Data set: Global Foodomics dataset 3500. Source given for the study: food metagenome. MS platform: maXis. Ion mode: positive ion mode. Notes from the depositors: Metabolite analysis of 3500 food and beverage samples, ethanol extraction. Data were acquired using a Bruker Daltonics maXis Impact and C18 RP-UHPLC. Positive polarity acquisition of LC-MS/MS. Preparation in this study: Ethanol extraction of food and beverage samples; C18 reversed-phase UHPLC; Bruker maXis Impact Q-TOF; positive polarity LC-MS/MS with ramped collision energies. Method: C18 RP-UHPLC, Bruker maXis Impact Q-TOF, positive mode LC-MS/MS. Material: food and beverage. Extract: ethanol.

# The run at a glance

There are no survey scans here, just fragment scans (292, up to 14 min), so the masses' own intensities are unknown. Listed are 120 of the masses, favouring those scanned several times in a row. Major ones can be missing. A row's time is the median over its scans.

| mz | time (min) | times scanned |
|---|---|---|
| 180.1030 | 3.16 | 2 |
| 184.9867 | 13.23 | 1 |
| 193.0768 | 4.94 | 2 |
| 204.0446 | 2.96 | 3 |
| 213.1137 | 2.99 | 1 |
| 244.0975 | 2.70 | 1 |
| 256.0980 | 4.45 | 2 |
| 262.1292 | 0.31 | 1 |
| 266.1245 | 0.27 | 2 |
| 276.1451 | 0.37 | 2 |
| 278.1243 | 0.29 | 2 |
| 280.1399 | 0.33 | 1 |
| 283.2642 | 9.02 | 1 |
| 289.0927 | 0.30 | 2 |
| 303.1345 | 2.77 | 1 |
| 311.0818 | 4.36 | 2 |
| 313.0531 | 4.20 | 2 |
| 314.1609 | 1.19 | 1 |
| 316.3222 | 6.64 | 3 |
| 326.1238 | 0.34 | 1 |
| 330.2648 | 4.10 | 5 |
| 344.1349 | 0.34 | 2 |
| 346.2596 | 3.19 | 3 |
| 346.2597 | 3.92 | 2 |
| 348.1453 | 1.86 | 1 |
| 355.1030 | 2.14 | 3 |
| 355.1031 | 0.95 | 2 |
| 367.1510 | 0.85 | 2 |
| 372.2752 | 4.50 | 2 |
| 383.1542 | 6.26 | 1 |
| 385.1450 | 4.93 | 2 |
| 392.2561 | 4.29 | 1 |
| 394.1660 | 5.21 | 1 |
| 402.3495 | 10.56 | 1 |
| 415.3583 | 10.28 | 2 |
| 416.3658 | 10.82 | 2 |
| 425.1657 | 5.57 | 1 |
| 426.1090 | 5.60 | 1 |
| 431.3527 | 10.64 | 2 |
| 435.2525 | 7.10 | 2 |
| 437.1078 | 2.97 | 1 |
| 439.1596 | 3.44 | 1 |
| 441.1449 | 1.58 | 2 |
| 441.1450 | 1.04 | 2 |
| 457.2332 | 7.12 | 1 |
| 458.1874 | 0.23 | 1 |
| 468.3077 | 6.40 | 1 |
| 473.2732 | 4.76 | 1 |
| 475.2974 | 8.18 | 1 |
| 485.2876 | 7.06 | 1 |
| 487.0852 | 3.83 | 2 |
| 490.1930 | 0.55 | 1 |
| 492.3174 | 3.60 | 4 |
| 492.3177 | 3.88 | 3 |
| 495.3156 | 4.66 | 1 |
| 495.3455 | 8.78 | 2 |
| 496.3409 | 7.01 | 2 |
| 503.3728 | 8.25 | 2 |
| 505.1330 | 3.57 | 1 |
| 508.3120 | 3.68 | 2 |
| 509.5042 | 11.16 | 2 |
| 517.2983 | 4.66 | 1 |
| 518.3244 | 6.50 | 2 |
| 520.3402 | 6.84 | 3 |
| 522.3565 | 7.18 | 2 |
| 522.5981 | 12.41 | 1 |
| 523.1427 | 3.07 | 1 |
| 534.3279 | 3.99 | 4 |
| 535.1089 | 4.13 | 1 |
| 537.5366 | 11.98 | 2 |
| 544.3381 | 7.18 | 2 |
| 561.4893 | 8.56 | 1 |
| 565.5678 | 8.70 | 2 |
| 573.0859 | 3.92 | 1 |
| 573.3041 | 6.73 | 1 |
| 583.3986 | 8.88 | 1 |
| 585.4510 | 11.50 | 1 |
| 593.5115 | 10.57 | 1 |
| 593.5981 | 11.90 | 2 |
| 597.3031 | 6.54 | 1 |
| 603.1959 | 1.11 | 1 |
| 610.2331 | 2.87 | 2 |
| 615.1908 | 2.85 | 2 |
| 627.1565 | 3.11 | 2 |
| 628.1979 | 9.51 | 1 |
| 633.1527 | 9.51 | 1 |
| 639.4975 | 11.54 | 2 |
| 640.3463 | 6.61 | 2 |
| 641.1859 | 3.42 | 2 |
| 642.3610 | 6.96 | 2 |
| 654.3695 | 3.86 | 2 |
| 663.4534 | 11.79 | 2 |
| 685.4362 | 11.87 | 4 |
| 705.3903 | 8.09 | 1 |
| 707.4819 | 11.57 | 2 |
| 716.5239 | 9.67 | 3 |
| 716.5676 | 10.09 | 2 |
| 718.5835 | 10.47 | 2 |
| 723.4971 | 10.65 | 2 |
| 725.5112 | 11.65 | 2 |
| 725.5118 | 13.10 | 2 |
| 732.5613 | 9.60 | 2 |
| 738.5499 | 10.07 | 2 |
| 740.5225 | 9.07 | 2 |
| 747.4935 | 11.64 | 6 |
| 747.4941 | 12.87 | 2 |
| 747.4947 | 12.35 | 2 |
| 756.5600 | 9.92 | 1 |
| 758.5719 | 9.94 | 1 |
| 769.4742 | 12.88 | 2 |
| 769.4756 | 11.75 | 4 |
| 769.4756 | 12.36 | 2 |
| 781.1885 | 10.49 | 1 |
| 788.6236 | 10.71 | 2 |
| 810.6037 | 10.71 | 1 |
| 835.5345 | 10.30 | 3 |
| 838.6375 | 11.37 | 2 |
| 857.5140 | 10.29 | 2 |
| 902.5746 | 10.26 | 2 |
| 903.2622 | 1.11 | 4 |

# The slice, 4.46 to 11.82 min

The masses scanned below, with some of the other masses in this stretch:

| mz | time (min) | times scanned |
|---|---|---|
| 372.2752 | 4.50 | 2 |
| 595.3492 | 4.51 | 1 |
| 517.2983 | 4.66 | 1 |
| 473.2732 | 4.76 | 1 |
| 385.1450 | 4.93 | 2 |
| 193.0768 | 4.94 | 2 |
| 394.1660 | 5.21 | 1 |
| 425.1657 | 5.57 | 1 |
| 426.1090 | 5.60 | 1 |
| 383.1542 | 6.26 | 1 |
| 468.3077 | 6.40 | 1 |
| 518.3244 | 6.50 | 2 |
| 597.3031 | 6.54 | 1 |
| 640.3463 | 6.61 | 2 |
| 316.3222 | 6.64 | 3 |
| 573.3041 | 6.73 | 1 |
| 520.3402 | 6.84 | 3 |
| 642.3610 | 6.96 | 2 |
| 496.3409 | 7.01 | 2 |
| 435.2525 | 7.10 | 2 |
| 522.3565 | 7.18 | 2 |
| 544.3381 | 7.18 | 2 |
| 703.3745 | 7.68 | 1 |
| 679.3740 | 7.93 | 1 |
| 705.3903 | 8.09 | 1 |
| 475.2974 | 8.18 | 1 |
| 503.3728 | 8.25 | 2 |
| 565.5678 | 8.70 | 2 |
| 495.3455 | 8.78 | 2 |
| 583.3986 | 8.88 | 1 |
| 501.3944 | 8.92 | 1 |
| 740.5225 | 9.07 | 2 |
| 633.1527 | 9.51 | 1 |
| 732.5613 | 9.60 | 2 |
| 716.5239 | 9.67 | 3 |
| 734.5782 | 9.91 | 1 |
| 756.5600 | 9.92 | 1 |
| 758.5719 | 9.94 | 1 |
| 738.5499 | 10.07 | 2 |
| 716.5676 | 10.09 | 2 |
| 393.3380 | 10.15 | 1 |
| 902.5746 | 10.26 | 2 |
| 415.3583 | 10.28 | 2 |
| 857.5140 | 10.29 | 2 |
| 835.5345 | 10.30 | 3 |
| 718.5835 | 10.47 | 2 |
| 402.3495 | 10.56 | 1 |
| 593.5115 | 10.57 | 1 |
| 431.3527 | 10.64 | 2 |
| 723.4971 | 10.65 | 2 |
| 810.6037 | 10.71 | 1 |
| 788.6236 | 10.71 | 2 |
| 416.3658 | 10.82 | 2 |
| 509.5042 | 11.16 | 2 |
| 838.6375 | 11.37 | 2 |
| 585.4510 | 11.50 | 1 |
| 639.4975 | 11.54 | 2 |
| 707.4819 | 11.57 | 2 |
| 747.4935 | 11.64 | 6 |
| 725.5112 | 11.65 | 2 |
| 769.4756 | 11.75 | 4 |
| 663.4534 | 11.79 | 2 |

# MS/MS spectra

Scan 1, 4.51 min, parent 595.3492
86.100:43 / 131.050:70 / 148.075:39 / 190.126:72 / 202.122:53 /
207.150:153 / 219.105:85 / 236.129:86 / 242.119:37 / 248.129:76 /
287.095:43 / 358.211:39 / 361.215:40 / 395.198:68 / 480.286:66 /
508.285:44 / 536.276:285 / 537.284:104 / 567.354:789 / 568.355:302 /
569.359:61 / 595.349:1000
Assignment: Tentative composition C33H47N4O6+.
Assigned peaks: 595.349 = C33H47N4O6+ precursor; 567.354 = C32H47N4O5+ (CO lost); 537.284 = C30H39N3O6+•; 536.276 = C30H38N3O6+ (C3H9N lost); 508.285 = C29H38N3O5+ (C4H9NO lost); 480.286 = C28H38N3O4+; 395.198 = C23H27N2O4+; 361.215 = C20H29N2O4+; 248.129 = C14H18NO3+; 242.119 = C15H16NO2+; 236.129 = C13H18NO3+; 219.105 = C16H13N+•; 207.150 = C12H19N2O+; 131.050 = C9H7O+

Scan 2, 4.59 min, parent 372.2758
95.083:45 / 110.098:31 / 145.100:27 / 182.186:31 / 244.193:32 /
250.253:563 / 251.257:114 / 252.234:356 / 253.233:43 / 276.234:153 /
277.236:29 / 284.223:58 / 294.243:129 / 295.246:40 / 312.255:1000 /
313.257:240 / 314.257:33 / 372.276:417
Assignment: Likely formula C20H37NO5 ([M+H]+, ion C20H38NO5+).
Assigned peaks: 372.276 = C20H38NO5+ precursor; 312.255 = C18H34NO3+ (C2H4O2 lost); 294.243 = C18H32NO2+ (C2H6O3 lost); 284.223 = C16H30NO3+ (C4H8O2 lost); 276.234 = C18H30NO+; 252.234 = C16H30NO+; 250.253 = C17H32N+
Ranked candidates for C20H37NO5 [M+H]+: CC1NC(CC(CC=O)CCCCCCCC(O)CC(=O)O)CCC1O: 0.06; CC(=O)OC1CCC(CCCCCCCCCC(O)CC(=O)O)NC1C (in silico): 0.05; none of these: 0.89

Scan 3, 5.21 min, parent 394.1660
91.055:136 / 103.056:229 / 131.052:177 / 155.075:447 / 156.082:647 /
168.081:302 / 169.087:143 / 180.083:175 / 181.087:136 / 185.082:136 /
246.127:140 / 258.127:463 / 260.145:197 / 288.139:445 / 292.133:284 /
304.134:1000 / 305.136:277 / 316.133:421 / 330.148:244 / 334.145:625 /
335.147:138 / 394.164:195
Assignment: Tentative composition C23H24NO5+.
Assigned peaks: 394.164 = C23H24NO5+ precursor; 334.145 = C21H20NO3+ (C2H4O2 lost); 330.148 = C19H22O5+•; 304.134 = C20H18NO2+ (C3H6O3 lost); 292.133 = C16H20O5+•; 288.139 = C20H18NO+; 260.145 = C19H18N+; 258.127 = C16H18O3+•; 246.127 = C15H18O3+•; 185.082 = C9H13O4+; 181.087 = C10H13O3+; 180.083 = C13H10N+; 168.081 = C12H10N+; 156.082 = C11H10N+; 103.056 = C8H7+; 91.055 = C7H7+

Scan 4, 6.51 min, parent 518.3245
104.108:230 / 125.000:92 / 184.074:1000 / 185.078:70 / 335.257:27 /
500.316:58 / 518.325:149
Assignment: Fragments are those of a lysophosphatidylcholine. Mass fits LPC 18:3, C26H48NO7P, as [M+H]+. The chain is known only by its carbons and double bonds.
Assigned peaks: 518.325 = C26H49NO7P+ precursor; 500.316 = C26H47NO6P+ (H2O lost); 184.074 = C5H15NO4P+; 125.000 = C2H6O4P+; 104.108 = C5H14NO+

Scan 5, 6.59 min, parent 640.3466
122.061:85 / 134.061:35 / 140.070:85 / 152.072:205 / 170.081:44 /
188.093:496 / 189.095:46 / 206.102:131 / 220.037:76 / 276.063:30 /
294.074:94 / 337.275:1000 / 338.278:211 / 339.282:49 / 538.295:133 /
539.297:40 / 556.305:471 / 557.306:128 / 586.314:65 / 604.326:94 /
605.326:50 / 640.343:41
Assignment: Likely formula C29H54NO12P ([M+H]+, ion C29H55NO12P+). Likely class: Glycerophospholipids.
Assigned peaks: 640.343 = C29H55NO12P+ precursor; 604.326 = C29H51NO10P+ (2 H2O lost); 556.305 = C28H47NO8P+; 538.295 = C28H45NO7P+; 337.275 = C21H37O3+; 294.074 = C10H17NO7P+; 220.037 = C7H11NO5P+; 206.102 = C8H16NO5+; 188.093 = C8H14NO4+; 170.081 = C8H12NO3+; 152.072 = C8H10NO2+; 122.061 = C7H8NO+
Ranked candidates for C29H54NO12P [M+H]+: CCCCCC=CCC=CCCCCCCCC(=O)OCC(O)COP(=O)(O)OCCNCC1(O)OCC(O)C(O)C1O: 0.44; CCCCCC=CCC=CCCCCCCCC(=O)OC(CO)COP(=O)(O)OCCNCC1(O)OCC(O)C(O)C1O: 0.27; Hexosyl LPE 18:2, CCCCCC=CCC=CCCCCCCCC(=O)OC(CO)COP(=O)(O)OCCNC1OC(CO)C(O)C(O)C1O: 0.06; none of these: 0.23

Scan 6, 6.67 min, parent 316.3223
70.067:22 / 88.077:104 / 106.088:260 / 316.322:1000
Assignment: Ion formula C19H42NO2+; adduct and structure open.

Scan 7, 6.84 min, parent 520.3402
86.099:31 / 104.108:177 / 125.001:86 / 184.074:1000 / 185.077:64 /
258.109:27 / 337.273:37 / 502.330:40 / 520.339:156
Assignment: Lipid: LPC 18:2 (C26H50NO7P, [M+H]+). Double-bond position and branching are not determined.
Assigned peaks: 520.339 = C26H51NO7P+ precursor; 502.330 = C26H49NO6P+ (H2O lost); 184.074 = C5H15NO4P+; 125.001 = C2H6O4P+; 104.108 = C5H14NO+

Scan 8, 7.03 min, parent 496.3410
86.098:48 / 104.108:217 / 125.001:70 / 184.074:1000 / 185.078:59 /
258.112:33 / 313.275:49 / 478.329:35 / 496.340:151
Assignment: Fragments are those of a lysophosphatidylcholine. Mass fits LPC 16:0, C24H50NO7P, as [M+H]+. Branching and the place of the chain on the backbone are not determined.
Assigned peaks: 496.340 = C24H51NO7P+ precursor; 313.275 = C19H37O3+; 184.074 = C5H15NO4P+; 125.001 = C2H6O4P+; 104.108 = C5H14NO+; 86.098 = C5H12N+

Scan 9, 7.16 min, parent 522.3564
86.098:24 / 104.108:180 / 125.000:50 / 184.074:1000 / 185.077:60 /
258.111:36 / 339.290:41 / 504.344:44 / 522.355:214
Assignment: [M+H]+ of LPC 18:1, C26H52NO7P (rule-based lipid annotation).
Assigned peaks: 522.355 = C26H53NO7P+ precursor; 339.290 = C21H39O3+; 184.074 = C5H15NO4P+; 125.000 = C2H6O4P+; 104.108 = C5H14NO+

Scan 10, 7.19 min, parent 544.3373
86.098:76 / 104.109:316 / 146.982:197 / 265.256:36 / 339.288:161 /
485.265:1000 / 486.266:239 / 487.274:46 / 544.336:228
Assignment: Comes out with scan 9, and the two masses fit one molecule, C26H52NO7P, as [M+H]+ there and [M+Na]+ here. [M+Na]+ of C26H52NO7P. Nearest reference: LPC 18:1; the fit is partial. Class: lysophosphatidylcholine.
Assigned peaks: 544.336 = C26H52NNaO7P+ precursor; 485.265 = C23H43NaO7P+ (C3H9N lost); 339.288 = C19H40NaO3+; 146.982 = C2H5NaO4P+; 104.109 = C5H14NO+; 86.098 = C5H12N+

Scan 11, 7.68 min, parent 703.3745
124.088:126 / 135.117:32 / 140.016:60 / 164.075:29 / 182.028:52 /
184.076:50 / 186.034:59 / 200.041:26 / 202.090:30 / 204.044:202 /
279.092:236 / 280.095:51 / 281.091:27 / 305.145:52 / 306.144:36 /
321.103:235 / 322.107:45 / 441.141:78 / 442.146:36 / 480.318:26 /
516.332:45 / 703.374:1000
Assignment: By mass alone: 135.117 C10H15+.

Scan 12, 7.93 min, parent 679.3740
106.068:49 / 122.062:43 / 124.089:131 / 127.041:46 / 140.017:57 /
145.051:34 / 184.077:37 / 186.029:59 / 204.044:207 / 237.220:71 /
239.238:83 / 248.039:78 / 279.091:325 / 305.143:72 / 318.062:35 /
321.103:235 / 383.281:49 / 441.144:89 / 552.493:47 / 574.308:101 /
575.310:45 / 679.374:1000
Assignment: By mass alone: 127.041 C6H7O3+, 122.062 C7H8NO+.

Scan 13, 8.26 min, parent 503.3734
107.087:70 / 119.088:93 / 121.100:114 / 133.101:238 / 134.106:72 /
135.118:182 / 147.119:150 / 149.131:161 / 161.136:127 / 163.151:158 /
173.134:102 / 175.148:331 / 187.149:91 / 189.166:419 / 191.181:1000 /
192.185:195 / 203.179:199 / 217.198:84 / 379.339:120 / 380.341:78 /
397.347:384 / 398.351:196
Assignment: Likely formula C31H50O5 ([M+H]+, ion C31H51O5+).
Assigned peaks: 397.347 = C28H45O+; 379.339 = C28H43+; 217.198 = C16H25+; 191.181 = C14H23+; 189.166 = C14H21+; 187.149 = C14H19+; 175.148 = C13H19+; 173.134 = C13H17+; 147.119 = C11H15+; 135.118 = C10H15+; 107.087 = C8H11+
Ranked candidates for C31H50O5 [M+H]+: CC(=O)OC1CCC2(C)C(CCC3(C)C2CCC2C4C(C(C)O)CCC4(C(=O)O)CCC23C)C1(C)C (in silico): 0.14; none of these: 0.86

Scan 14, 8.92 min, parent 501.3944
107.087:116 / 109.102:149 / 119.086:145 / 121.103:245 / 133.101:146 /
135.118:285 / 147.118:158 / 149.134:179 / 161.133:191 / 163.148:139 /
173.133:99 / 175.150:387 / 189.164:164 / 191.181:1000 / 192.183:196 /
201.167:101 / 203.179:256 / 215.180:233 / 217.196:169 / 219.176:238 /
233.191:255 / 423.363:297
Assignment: Ion formula C32H53O4+; adduct and structure open. Likely class: Prenol lipids.
Assigned peaks: 423.363 = C30H47O+ (C2H6O3 lost); 233.191 = C16H25O+; 219.176 = C15H23O+; 217.196 = C16H25+; 215.180 = C16H23+; 203.179 = C15H23+; 191.181 = C14H23+; 189.164 = C14H21+; 175.150 = C13H19+; 173.133 = C13H17+; 161.133 = C12H17+; 149.134 = C11H17+; 147.118 = C11H15+; 135.118 = C10H15+; 133.101 = C10H13+; 121.103 = C9H13+; 119.086 = C9H11+; 109.102 = C8H13+; 107.087 = C8H11+

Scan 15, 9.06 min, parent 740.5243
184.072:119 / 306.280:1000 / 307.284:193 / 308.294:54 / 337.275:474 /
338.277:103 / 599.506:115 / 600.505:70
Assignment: Ion formula C41H75NO8P+; adduct and structure open. Likely class: Glycerophospholipids.
Assigned peaks: 600.505 = C38H66NO4+; 599.506 = C39H67O4+; 337.275 = C21H37O3+; 306.280 = C20H36NO+

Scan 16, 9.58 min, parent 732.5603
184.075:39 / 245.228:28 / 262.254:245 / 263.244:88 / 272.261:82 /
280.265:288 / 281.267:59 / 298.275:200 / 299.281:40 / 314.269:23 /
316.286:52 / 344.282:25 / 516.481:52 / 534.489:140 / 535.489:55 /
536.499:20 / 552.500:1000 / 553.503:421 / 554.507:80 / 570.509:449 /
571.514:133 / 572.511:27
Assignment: Likely formula C40H77NO10 ([M+H]+, ion C40H78NO10+). Likely class: Sphingolipids.
Assigned peaks: 570.509 = C34H68NO5+; 552.500 = C34H66NO4+; 534.489 = C34H64NO3+; 316.286 = C18H38NO3+; 298.275 = C18H36NO2+; 280.265 = C18H34NO+; 272.261 = C16H34NO2+; 262.254 = C18H32N+

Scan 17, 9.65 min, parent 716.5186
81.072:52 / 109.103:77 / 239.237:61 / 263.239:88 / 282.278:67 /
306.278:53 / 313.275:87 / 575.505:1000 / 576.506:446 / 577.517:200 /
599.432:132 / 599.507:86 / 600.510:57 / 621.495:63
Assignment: Likely formula C39H74NO8P ([M+H]+, ion C39H75NO8P+). Likely class: Glycerophospholipids.
Assigned peaks: 599.432 = C33H62NO6P+•; 575.505 = C37H67O4+; 313.275 = C19H37O3+; 263.239 = C18H31O+; 109.103 = C8H13+

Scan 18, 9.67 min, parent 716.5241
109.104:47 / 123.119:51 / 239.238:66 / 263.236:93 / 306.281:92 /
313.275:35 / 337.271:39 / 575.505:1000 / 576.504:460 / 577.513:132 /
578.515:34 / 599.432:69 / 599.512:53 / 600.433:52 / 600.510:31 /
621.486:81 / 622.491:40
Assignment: [M+H]+ of PE 34:2, C39H74NO8P (rule-based lipid annotation).
Assigned peaks: 621.486 = C34H70O7P+ (C5H5NO lost); 576.504 = C36H66NO4+; 575.505 = C37H67O4+; 306.281 = C20H36NO+; 239.238 = C16H31O+

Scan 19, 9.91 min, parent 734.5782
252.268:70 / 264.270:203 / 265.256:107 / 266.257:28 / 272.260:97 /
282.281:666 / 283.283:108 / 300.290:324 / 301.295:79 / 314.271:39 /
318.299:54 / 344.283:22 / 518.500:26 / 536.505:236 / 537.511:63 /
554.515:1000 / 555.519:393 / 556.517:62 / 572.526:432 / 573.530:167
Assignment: Likely formula C40H79NO10 ([M+H]+, ion C40H80NO10+). Likely class: Sphingolipids.
Assigned peaks: 572.526 = C34H70NO5+; 554.515 = C34H68NO4+; 536.505 = C34H66NO3+; 300.290 = C18H38NO2+; 282.281 = C18H36NO+; 272.260 = C16H34NO2+; 265.256 = C18H33O+; 264.270 = C18H34N+

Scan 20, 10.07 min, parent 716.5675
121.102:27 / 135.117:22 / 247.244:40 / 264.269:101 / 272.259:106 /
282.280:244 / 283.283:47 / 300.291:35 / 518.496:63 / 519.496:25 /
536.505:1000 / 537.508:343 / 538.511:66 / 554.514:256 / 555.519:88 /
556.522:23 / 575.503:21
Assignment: Ion formula C40H78NO9+; adduct and structure open. Likely class: Sphingolipids.
Assigned peaks: 554.514 = C34H68NO4+; 536.505 = C34H66NO3+; 518.496 = C34H64NO2+; 282.280 = C18H36NO+; 272.259 = C16H34NO2+; 264.269 = C18H34N+

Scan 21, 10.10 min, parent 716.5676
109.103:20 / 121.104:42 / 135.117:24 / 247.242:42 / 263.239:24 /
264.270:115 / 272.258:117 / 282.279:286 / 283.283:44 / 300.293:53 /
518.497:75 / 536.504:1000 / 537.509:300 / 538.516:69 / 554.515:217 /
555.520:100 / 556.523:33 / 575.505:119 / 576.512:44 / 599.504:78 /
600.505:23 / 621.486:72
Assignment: Likely formula C40H77NO9 ([M+H]+, ion C40H78NO9+). Likely class: Sphingolipids.
Assigned peaks: 599.504 = C39H67O4+; 575.505 = C37H67O4+; 554.515 = C34H68NO4+; 536.504 = C34H66NO3+; 518.497 = C34H64NO2+; 300.293 = C18H38NO2+; 282.279 = C18H36NO+; 264.270 = C18H34N+

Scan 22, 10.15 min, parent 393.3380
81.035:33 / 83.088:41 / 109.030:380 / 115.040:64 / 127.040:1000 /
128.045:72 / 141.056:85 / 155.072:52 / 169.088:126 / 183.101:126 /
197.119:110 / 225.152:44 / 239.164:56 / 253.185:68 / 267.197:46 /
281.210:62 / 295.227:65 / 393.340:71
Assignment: By mass alone: 115.040 C5H7O3+, 109.030 C6H5O2+.

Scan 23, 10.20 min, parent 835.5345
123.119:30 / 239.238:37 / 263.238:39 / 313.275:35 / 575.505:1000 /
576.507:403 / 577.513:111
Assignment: A weak lead: PI 34:2, C43H79O13P, [M+H]+.
Assigned peaks: 575.505 = C37H67O4+

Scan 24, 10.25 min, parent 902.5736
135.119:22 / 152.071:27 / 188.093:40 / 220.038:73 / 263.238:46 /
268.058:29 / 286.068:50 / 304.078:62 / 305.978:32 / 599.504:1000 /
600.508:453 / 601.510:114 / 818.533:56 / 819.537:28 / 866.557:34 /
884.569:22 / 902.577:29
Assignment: Ion formula C47H85NO13P+; adduct and structure open. Likely class: Glycerophospholipids.
Assigned peaks: 902.577 = C47H85NO13P+ precursor; 818.533 = C46H77NO9P+; 599.504 = C39H67O4+; 263.238 = C18H31O+; 220.038 = C7H11NO5P+

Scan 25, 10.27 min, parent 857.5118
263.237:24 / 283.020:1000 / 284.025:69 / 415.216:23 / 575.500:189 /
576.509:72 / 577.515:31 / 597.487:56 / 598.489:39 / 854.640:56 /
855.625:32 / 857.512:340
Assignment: Appears at about the same time as scan 23, and together they fit one molecule, C43H79O13P, as [M+H]+ there and [M+Na]+ here. So this ion is probably C43H79NaO13P+.
Assigned peaks: 857.512 = C43H79NaO13P+ precursor; 283.020 = C6H13NaO9P+

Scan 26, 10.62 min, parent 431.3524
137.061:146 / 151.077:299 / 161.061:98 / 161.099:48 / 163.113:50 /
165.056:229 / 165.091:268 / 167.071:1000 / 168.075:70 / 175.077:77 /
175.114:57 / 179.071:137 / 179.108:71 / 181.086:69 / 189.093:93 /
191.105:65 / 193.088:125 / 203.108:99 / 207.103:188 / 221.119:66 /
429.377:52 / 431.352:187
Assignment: Tentative composition C28H47O3+.
Assigned peaks: 431.352 = C28H47O3+ precursor; 221.119 = C13H17O3+; 207.103 = C12H15O3+; 203.108 = C13H15O2+; 193.088 = C11H13O3+; 189.093 = C12H13O2+; 181.086 = C10H13O3+; 179.108 = C11H15O2+; 179.071 = C10H11O3+; 175.114 = C12H15O+; 175.077 = C11H11O2+; 167.071 = C9H11O3+; 165.091 = C10H13O2+; 165.056 = C9H9O3+; 163.113 = C11H15O+; 161.061 = C10H9O2+; 151.077 = C9H11O2+; 137.061 = C8H9O2+

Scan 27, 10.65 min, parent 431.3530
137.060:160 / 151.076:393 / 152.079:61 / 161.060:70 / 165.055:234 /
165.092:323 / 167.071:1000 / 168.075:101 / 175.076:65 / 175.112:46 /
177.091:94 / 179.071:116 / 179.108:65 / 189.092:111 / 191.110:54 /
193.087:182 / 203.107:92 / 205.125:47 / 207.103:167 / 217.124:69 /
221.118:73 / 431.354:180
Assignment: Tentative composition C28H47O3+.
Assigned peaks: 431.354 = C28H47O3+ precursor; 221.118 = C13H17O3+; 217.124 = C14H17O2+; 207.103 = C12H15O3+; 205.125 = C13H17O2+; 203.107 = C13H15O2+; 193.087 = C11H13O3+; 189.092 = C12H13O2+; 179.108 = C11H15O2+; 179.071 = C10H11O3+; 177.091 = C11H13O2+; 175.112 = C12H15O+; 175.076 = C11H11O2+; 167.071 = C9H11O3+; 165.092 = C10H13O2+; 165.055 = C9H9O3+; 161.060 = C10H9O2+; 151.076 = C9H11O2+; 137.060 = C8H9O2+

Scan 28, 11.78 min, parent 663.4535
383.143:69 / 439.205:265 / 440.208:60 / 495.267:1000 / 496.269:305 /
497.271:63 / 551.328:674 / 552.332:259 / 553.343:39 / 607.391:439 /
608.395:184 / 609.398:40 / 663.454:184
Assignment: Neutral formula C42H63O4P ([M+H]+); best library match Tris(2,4-di-tert-butylphenyl)phosphate, SMILES c1c(C(C)(C)C)ccc(OP(=O)(Oc2ccc(C(C)(C)C)cc2C(C)(C)C)Oc2ccc(C(C)(C)C)cc2C(C)(C)C)c1C(C)(C)C. Stereochemistry is not determined. (Organic phosphoric acids and derivatives).
Assigned peaks: 663.454 = C42H64O4P+ precursor; 607.391 = C38H56O4P+ (C4H8 lost); 551.328 = C34H48O4P+; 495.267 = C30H40O4P+; 439.205 = C26H32O4P+; 383.143 = C22H24O4P+

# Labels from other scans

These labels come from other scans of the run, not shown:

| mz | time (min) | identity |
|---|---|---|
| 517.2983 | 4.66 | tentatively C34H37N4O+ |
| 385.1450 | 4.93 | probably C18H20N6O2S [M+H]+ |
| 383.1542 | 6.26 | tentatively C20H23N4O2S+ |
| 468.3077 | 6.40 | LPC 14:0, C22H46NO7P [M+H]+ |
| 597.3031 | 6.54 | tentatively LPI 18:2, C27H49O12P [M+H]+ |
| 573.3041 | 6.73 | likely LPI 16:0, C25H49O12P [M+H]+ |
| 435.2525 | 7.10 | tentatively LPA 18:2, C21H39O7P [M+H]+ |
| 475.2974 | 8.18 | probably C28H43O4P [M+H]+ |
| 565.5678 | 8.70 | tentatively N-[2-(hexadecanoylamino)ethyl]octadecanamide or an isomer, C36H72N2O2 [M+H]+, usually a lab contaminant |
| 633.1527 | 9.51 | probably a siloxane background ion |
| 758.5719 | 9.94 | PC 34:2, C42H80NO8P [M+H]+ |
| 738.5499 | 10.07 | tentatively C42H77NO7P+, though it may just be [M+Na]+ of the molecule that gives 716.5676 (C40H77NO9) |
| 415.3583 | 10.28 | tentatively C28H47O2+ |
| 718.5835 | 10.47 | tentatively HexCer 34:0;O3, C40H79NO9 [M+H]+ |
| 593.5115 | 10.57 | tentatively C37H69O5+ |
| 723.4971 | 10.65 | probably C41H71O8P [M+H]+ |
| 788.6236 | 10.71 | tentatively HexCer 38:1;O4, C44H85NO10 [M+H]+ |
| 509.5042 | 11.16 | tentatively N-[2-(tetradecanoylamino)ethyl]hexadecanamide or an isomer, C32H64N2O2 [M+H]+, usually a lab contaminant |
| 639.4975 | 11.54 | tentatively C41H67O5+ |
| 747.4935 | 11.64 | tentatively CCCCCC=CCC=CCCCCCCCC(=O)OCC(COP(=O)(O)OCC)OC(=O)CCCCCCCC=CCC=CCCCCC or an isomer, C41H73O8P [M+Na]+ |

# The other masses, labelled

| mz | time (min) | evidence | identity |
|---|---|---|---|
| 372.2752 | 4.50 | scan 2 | probably C20H37NO5 [M+H]+ |
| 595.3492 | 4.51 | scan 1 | tentatively C33H47N4O6+ |
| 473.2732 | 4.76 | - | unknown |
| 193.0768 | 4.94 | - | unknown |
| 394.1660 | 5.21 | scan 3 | tentatively C23H24NO5+ |
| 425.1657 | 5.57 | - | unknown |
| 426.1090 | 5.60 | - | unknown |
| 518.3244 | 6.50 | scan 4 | LPC 18:3, C26H48NO7P [M+H]+ |
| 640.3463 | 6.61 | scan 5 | probably C29H54NO12P [M+H]+ |
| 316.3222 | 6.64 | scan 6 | C19H42NO2+ |
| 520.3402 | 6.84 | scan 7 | LPC 18:2, C26H50NO7P [M+H]+ |
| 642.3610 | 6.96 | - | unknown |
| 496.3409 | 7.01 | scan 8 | LPC 16:0, C24H50NO7P [M+H]+ |
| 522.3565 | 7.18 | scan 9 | LPC 18:1, C26H52NO7P [M+H]+ |
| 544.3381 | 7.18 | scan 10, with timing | probably [M+Na]+ of the molecule that gives 522.3565 (LPC 18:1) |
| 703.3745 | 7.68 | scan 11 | unknown |
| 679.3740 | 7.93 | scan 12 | unknown |
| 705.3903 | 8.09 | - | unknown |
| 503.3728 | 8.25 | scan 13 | probably C31H50O5 [M+H]+ |
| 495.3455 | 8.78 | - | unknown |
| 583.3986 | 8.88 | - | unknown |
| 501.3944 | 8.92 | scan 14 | C32H53O4+ |
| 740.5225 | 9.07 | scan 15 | C41H75NO8P+ |
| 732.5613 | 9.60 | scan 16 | probably C40H77NO10 [M+H]+ |
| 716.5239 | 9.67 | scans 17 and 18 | PE 34:2, C39H74NO8P [M+H]+ |
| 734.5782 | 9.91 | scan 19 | probably C40H79NO10 [M+H]+ |
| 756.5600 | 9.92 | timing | probably [M+Na]+ of the molecule that gives 734.5782 (C40H79NO10) |
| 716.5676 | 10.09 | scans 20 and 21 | probably C40H77NO9 [M+H]+ |
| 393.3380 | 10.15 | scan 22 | unknown |
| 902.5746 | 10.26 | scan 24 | C47H85NO13P+ |
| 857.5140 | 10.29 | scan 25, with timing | probably [M+Na]+ of the molecule that gives 835.5345 (tentatively PI 34:2) |
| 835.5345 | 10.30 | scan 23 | tentatively PI 34:2, C43H79O13P [M+H]+ |
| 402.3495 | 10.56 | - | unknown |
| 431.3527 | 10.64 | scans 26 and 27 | tentatively C28H47O3+ |
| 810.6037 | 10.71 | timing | probably [M+Na]+ of the molecule that gives 788.6236 (tentatively HexCer 38:1;O4) |
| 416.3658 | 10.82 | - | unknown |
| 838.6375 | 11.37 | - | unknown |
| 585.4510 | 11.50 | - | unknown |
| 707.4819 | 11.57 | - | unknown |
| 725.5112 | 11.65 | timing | probably [M+H]+ of the molecule that gives 747.4935 (C41H73O8P) |
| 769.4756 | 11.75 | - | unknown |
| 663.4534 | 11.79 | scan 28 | putatively Tris(2,4-di-tert-butylphenyl)phosphate, C42H63O4P [M+H]+, usually a lab contaminant |

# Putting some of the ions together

- At 7.18 min, 2 masses probably come from one molecule, LPC 18:1 (C26H52NO7P): 522.3565 [M+H]+ and 544.3381 [M+Na]+.
- At 9.91 min, 2 masses probably come from one molecule, C40H79NO10: 734.5782 [M+H]+ and 756.5600 [M+Na]+.
- At 10.30 min, 2 masses probably come from one molecule, tentatively PI 34:2 (C43H79O13P): 835.5345 [M+H]+ and 857.5140 [M+Na]+.
- At 10.71 min, 2 masses probably come from one molecule, tentatively HexCer 38:1;O4 (C44H85NO10): 788.6236 [M+H]+ and 810.6037 [M+Na]+.
- At 11.64 min, 2 masses probably come from one molecule, tentatively CCCCCC=CCC=CCCCCCCCC(=O)OCC(COP(=O)(O)OCC)OC(=O)CCCCCCCC=CCC=CCCCCC or an isomer (C41H73O8P): 747.4935 [M+Na]+ and 725.5112 [M+H]+.